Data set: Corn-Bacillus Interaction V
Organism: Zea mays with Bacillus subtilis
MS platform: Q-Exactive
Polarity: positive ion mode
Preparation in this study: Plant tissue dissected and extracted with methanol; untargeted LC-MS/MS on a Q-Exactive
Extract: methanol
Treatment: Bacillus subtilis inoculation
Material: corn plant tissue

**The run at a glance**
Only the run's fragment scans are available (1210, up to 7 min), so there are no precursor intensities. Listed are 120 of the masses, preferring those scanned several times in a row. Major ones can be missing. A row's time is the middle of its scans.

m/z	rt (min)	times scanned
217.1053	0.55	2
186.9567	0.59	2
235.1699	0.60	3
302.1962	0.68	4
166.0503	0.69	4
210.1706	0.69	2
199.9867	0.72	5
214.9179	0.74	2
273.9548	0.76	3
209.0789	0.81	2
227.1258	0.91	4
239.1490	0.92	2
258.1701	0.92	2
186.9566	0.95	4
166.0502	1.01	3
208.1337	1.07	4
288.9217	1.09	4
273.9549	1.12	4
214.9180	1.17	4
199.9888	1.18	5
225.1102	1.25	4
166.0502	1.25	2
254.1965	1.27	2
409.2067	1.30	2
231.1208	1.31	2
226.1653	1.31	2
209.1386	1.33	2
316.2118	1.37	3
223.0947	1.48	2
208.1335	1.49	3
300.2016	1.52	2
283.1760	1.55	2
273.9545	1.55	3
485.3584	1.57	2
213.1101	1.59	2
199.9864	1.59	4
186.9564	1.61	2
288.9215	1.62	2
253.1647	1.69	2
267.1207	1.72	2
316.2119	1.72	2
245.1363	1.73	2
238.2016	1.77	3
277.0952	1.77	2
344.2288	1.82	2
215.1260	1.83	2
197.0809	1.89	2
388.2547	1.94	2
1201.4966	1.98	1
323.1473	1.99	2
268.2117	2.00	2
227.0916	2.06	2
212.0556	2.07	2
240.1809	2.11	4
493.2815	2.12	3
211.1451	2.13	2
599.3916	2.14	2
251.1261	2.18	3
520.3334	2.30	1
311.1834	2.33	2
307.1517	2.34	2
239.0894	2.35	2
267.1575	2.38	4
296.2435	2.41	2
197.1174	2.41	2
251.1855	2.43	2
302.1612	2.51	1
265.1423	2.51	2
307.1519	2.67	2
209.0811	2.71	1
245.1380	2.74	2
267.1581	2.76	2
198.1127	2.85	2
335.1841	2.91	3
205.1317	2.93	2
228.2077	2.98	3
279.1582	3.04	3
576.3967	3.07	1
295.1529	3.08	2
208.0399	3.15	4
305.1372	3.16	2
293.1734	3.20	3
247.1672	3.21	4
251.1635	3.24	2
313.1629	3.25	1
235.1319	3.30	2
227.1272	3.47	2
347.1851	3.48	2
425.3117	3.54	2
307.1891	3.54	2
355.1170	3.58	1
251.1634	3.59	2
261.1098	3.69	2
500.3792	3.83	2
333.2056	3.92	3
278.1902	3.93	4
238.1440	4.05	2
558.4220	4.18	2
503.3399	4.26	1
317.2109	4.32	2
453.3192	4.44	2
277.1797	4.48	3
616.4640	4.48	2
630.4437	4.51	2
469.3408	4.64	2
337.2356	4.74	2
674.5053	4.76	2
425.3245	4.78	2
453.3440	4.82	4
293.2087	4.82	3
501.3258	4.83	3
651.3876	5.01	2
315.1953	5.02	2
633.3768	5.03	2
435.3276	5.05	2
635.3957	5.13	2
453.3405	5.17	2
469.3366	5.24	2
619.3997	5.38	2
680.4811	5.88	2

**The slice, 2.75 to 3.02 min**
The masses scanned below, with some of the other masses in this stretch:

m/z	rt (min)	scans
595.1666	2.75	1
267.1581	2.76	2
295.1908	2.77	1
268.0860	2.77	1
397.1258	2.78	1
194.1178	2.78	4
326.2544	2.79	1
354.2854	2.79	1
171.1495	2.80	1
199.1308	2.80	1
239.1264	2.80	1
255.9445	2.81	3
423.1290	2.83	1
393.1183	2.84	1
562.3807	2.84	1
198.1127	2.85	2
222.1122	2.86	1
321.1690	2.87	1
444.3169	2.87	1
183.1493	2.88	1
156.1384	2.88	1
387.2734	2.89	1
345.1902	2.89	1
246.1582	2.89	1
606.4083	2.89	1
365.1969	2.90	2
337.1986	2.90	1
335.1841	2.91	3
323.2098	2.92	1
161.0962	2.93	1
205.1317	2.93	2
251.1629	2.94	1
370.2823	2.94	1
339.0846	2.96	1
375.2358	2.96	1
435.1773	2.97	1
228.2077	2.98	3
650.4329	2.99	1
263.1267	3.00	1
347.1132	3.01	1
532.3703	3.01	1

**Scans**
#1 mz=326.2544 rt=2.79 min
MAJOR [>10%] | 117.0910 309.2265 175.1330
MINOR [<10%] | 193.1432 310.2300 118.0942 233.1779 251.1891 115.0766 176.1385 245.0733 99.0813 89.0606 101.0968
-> [M+NH4]+ of C15H32O6; a weak lead is PPG (5), CC(O)COC(C)COC(C)COC(C)COC(C)CO or something close to it. Class: Organooxygen compounds.
Assigned peaks: 117.0910: C6H13O2+ | 175.1330: C9H19O3+ | 193.1432: C9H21O4+ (loss of C6H15NO2) | 309.2265: C15H33O6+ (loss of NH3)
Possible structures for C15H32O6 [M+NH4]+ (probability): PPG (5), CC(O)COC(C)COC(C)COC(C)COC(C)CO (33%) | OCCCOCCCOCCCOCCCOCCCO (22%) | CC(O)COCC(C)OCC(C)OCC(C)OCC(C)O (in silico) (6%) | CC(O)COC(C)COCC(C)OCC(C)OCC(C)O (4%) | CC(O)COCC(C)OC(C)COCC(C)OC(C)CO (3%) | something else (32%)

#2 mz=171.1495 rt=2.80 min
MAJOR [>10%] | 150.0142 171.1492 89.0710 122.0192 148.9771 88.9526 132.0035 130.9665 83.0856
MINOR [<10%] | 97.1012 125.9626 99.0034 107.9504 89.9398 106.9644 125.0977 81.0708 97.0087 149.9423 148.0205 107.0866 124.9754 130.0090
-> Ion formula probably C9H19N2O+. This spectrum alone may not be enough to confirm it. Some main peaks are unassigned, so the spectrum may be mixed.

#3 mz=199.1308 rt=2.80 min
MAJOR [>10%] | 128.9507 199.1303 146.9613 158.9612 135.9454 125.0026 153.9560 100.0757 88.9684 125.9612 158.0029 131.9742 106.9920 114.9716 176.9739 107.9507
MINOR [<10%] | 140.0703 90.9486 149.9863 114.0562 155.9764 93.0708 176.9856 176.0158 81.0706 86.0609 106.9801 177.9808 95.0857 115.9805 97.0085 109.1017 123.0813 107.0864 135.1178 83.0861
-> No annotation.

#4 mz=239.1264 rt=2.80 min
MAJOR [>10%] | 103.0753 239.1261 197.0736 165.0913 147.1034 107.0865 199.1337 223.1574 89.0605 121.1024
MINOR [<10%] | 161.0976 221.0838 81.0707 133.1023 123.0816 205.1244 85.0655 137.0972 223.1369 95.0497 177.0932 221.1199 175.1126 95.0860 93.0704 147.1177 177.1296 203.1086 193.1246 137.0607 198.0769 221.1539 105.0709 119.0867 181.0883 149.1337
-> The ion is C13H19O4+. This scan alone may not settle the call.
Assigned peaks: 81.0707: C6H9+ (loss of C7H10O4) | 85.0655: C5H9O+ (loss of C8H10O3) | 89.0605: C4H9O2+ (loss of C9H10O2) | 93.0704: C7H9+ (loss of C6H10O4) | 95.0497: C6H7O+ (loss of C7H12O3) | 95.0860: C7H11+ (loss of C6H8O4) | 103.0753: C5H11O2+ (loss of C8H8O2) | 105.0709: C8H9+ (loss of C5H10O4) | 107.0865: C8H11+ (loss of C5H8O4) | 137.0607: C8H9O2+ (loss of C5H10O2) | 147.1177: C11H15+ (loss of C2H4O4) | 165.0913: C10H13O2+ (loss of C3H6O2) | 175.1126: C12H15O+ (loss of CH2O2 + H2O) | 239.1261: precursor

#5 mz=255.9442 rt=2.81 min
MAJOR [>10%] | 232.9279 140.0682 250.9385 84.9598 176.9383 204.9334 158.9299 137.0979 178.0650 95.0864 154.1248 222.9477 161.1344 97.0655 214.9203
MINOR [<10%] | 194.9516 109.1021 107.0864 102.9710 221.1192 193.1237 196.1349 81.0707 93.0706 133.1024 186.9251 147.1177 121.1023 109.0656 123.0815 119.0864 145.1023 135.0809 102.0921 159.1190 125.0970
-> Reads as inorganic or metal-containing ion.

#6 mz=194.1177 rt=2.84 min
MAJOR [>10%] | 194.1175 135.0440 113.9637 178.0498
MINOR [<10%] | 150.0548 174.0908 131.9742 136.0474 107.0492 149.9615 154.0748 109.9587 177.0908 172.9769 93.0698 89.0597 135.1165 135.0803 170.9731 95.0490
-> Likely formula C11H15NO2 ([M+H]+, ion C11H16NO2+).
Assigned peaks: 107.0492: C7H7O+ (loss of C4H9NO) | 135.0440: C8H7O2+ (loss of C3H9N) | 150.0548: C8H8NO2+ (loss of C3H8) | 194.1175: precursor

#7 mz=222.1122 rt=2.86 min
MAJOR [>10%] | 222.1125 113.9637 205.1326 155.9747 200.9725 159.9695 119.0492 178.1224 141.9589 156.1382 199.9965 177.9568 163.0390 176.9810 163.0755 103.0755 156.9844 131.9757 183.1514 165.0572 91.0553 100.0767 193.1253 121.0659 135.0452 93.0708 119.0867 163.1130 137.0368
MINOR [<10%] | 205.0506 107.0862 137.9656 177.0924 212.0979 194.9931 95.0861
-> The ion is C12H16NO3+. This scan alone may not settle the call. Some main peaks are unassigned, so the spectrum may be mixed.

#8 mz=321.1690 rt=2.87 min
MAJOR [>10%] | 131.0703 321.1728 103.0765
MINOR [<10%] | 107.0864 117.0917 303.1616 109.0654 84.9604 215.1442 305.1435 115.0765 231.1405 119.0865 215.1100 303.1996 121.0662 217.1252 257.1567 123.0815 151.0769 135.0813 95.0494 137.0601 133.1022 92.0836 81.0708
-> Fragments with one fitting formula: 131.0703 C6H11O3+, 117.0917 C6H13O2+, 109.0654 C7H9O+, 107.0864 C8H11+.

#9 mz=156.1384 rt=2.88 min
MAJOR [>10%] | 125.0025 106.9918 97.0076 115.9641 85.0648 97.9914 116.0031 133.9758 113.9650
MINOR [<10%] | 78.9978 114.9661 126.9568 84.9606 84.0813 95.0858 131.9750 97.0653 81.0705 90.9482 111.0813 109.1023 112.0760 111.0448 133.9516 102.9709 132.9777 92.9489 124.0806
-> The ion is C9H18NO+. Possibly formed in the source. Some main peaks are unassigned, so the spectrum may be mixed.

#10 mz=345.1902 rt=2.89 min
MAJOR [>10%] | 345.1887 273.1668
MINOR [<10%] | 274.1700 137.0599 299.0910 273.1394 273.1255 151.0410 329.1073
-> Likely formula C15H30O7 ([M+Na]+, ion C15H30NaO7+). This scan alone may not settle the call.
Assigned peaks: 137.0599: C8H9O2+ | 273.1668: C12H26NaO5+ (loss of C3H4O2) | 345.1887: precursor
Possible structures for C15H30O7 [M+Na]+ (probability): CCCCOCCOCCOCCOCCOCCC(=O)O (39%) | something else (61%)

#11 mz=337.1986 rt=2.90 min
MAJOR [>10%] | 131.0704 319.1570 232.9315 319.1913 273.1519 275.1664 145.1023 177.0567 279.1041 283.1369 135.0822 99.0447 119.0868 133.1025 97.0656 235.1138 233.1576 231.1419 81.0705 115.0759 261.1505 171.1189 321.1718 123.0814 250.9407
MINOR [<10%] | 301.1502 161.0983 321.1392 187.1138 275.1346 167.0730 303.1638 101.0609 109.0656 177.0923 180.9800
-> Fragments with one fitting formula: 131.0704 C6H11O3+, 115.0759 C6H11O2+, 109.0656 C7H9O+, 99.0447 C5H7O2+, 97.0656 C6H9O+, 81.0705 C6H9+.

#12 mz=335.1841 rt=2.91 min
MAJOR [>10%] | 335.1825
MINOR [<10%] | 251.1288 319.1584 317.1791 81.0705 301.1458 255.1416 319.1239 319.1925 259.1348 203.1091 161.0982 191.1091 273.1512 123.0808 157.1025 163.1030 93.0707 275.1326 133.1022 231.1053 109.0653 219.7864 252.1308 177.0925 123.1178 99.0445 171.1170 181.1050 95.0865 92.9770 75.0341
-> Fragments with one fitting formula: 171.1170 C13H15+, 123.0808 C8H11O+, 109.0653 C7H9O+, 99.0445 C5H7O2+, 95.0865 C7H11+, 93.0707 C7H9+, 81.0705 C6H9+.

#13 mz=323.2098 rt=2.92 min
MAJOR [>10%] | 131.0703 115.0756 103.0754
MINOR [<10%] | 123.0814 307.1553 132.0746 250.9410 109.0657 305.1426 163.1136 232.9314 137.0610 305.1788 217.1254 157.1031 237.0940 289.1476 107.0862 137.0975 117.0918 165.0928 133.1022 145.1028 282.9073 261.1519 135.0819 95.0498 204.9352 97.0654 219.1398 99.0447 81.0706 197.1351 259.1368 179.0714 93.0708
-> Fragments with one fitting formula: 131.0703 C6H11O3+, 123.0814 C8H11O+, 115.0756 C6H11O2+.

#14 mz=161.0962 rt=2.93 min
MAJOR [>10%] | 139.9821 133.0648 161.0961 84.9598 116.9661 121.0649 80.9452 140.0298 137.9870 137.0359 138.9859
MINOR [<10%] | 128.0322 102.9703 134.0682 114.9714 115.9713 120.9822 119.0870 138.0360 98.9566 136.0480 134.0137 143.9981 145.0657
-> The ion is C11H13O+. Another ion of the same compound would help confirm this. Some main peaks are unassigned, so the spectrum may be mixed.

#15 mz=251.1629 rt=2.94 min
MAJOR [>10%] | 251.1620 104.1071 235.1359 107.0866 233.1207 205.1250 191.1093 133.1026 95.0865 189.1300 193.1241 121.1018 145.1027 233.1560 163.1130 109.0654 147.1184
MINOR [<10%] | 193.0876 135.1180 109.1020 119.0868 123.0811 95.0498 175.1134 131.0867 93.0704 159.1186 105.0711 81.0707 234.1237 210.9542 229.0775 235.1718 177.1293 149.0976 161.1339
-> Fragments with one fitting formula: 123.0811 C8H11O+, 121.1018 C9H13+, 109.1020 C8H13+, 109.0654 C7H9O+, 104.1071 C5H14NO+, 95.0498 C6H7O+, 93.0704 C7H9+, 81.0707 C6H9+.

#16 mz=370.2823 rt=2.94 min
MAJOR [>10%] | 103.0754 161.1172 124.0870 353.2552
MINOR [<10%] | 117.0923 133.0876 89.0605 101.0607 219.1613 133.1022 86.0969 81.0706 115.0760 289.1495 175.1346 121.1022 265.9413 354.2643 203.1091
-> Likely formula C17H36O7 ([M+NH4]+, ion C17H40NO7+). This scan alone may not settle the call.
Assigned peaks: 89.0605: C4H9O2+ | 101.0607: C5H9O2+ | 103.0754: C5H11O2+ | 161.1172: C8H17O3+ | 353.2552: C17H37O7+ (loss of NH3)

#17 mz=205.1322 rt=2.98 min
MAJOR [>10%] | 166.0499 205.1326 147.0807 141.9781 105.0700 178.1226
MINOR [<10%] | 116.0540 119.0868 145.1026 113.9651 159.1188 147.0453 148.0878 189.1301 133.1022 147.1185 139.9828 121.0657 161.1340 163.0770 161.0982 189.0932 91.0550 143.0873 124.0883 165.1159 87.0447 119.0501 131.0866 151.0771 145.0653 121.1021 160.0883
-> Ion formula probably C10H18N2NaO+. This scan alone may not settle the call. Some main peaks are unassigned, so the spectrum may be mixed.

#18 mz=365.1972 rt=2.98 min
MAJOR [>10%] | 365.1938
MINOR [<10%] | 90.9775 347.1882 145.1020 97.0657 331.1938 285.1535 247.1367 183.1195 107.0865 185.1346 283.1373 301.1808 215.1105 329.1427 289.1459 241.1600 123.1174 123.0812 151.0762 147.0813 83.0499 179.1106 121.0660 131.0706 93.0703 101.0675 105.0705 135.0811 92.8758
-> Ion formula probably C20H29O6+.

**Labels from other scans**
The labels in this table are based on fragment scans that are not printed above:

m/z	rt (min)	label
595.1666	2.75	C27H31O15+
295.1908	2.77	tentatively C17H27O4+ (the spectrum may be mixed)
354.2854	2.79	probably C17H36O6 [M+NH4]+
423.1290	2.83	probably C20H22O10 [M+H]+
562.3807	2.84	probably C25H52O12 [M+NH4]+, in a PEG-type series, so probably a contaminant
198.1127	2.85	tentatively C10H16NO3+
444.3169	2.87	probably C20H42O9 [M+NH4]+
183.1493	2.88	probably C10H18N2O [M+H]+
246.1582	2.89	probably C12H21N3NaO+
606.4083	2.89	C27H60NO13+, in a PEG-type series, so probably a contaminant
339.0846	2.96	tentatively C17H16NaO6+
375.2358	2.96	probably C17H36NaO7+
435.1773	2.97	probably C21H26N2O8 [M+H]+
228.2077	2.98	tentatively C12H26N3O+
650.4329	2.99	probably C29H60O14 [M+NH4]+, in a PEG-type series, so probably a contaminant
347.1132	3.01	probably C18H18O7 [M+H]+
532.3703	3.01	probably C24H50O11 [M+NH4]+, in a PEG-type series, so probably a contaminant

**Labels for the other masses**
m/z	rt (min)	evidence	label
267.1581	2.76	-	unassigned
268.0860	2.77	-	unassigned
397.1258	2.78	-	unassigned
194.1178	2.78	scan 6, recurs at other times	probably C11H15NO2 [M+H]+ (perhaps background, or a peak's tail)
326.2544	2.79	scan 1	tentatively PPG (5) or an isomer, C15H32O6 [M+NH4]+, usually a lab contaminant
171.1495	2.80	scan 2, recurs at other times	tentatively C9H19N2O+ (the spectrum may be mixed) (perhaps background, or a peak's tail)
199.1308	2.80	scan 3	unassigned
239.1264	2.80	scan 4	probably C13H19O4+
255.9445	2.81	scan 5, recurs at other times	probably an inorganic or metal-containing ion (perhaps background, or a peak's tail)
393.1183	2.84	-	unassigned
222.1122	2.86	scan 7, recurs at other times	probably C12H16NO3+ (the spectrum may be mixed) (perhaps background, or a peak's tail)
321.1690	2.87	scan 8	unassigned
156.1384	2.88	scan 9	probably C9H18NO+ (the spectrum may be mixed)
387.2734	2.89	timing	probably [2M+Na]+ of the molecule that gives 183.1493 (C10H18N2O)
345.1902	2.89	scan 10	probably C15H30O7 [M+Na]+
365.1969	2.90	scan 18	tentatively C20H29O6+
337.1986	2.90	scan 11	unassigned
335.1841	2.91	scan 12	unassigned
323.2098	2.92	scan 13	unassigned
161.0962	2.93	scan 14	probably C11H13O+ (the spectrum may be mixed)
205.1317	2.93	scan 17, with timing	probably [M+Na]+ of the molecule that gives 183.1493 (C10H18N2O)
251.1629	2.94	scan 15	unassigned
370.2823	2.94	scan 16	probably C17H36O7 [M+NH4]+, in a PEG-type series, so probably a contaminant
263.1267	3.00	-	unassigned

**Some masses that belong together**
- At 2.88 min, 3 masses probably come from one molecule, C10H18N2O: 183.1493 [M+H]+, 205.1317 [M+Na]+ and 387.2734 [2M+Na]+.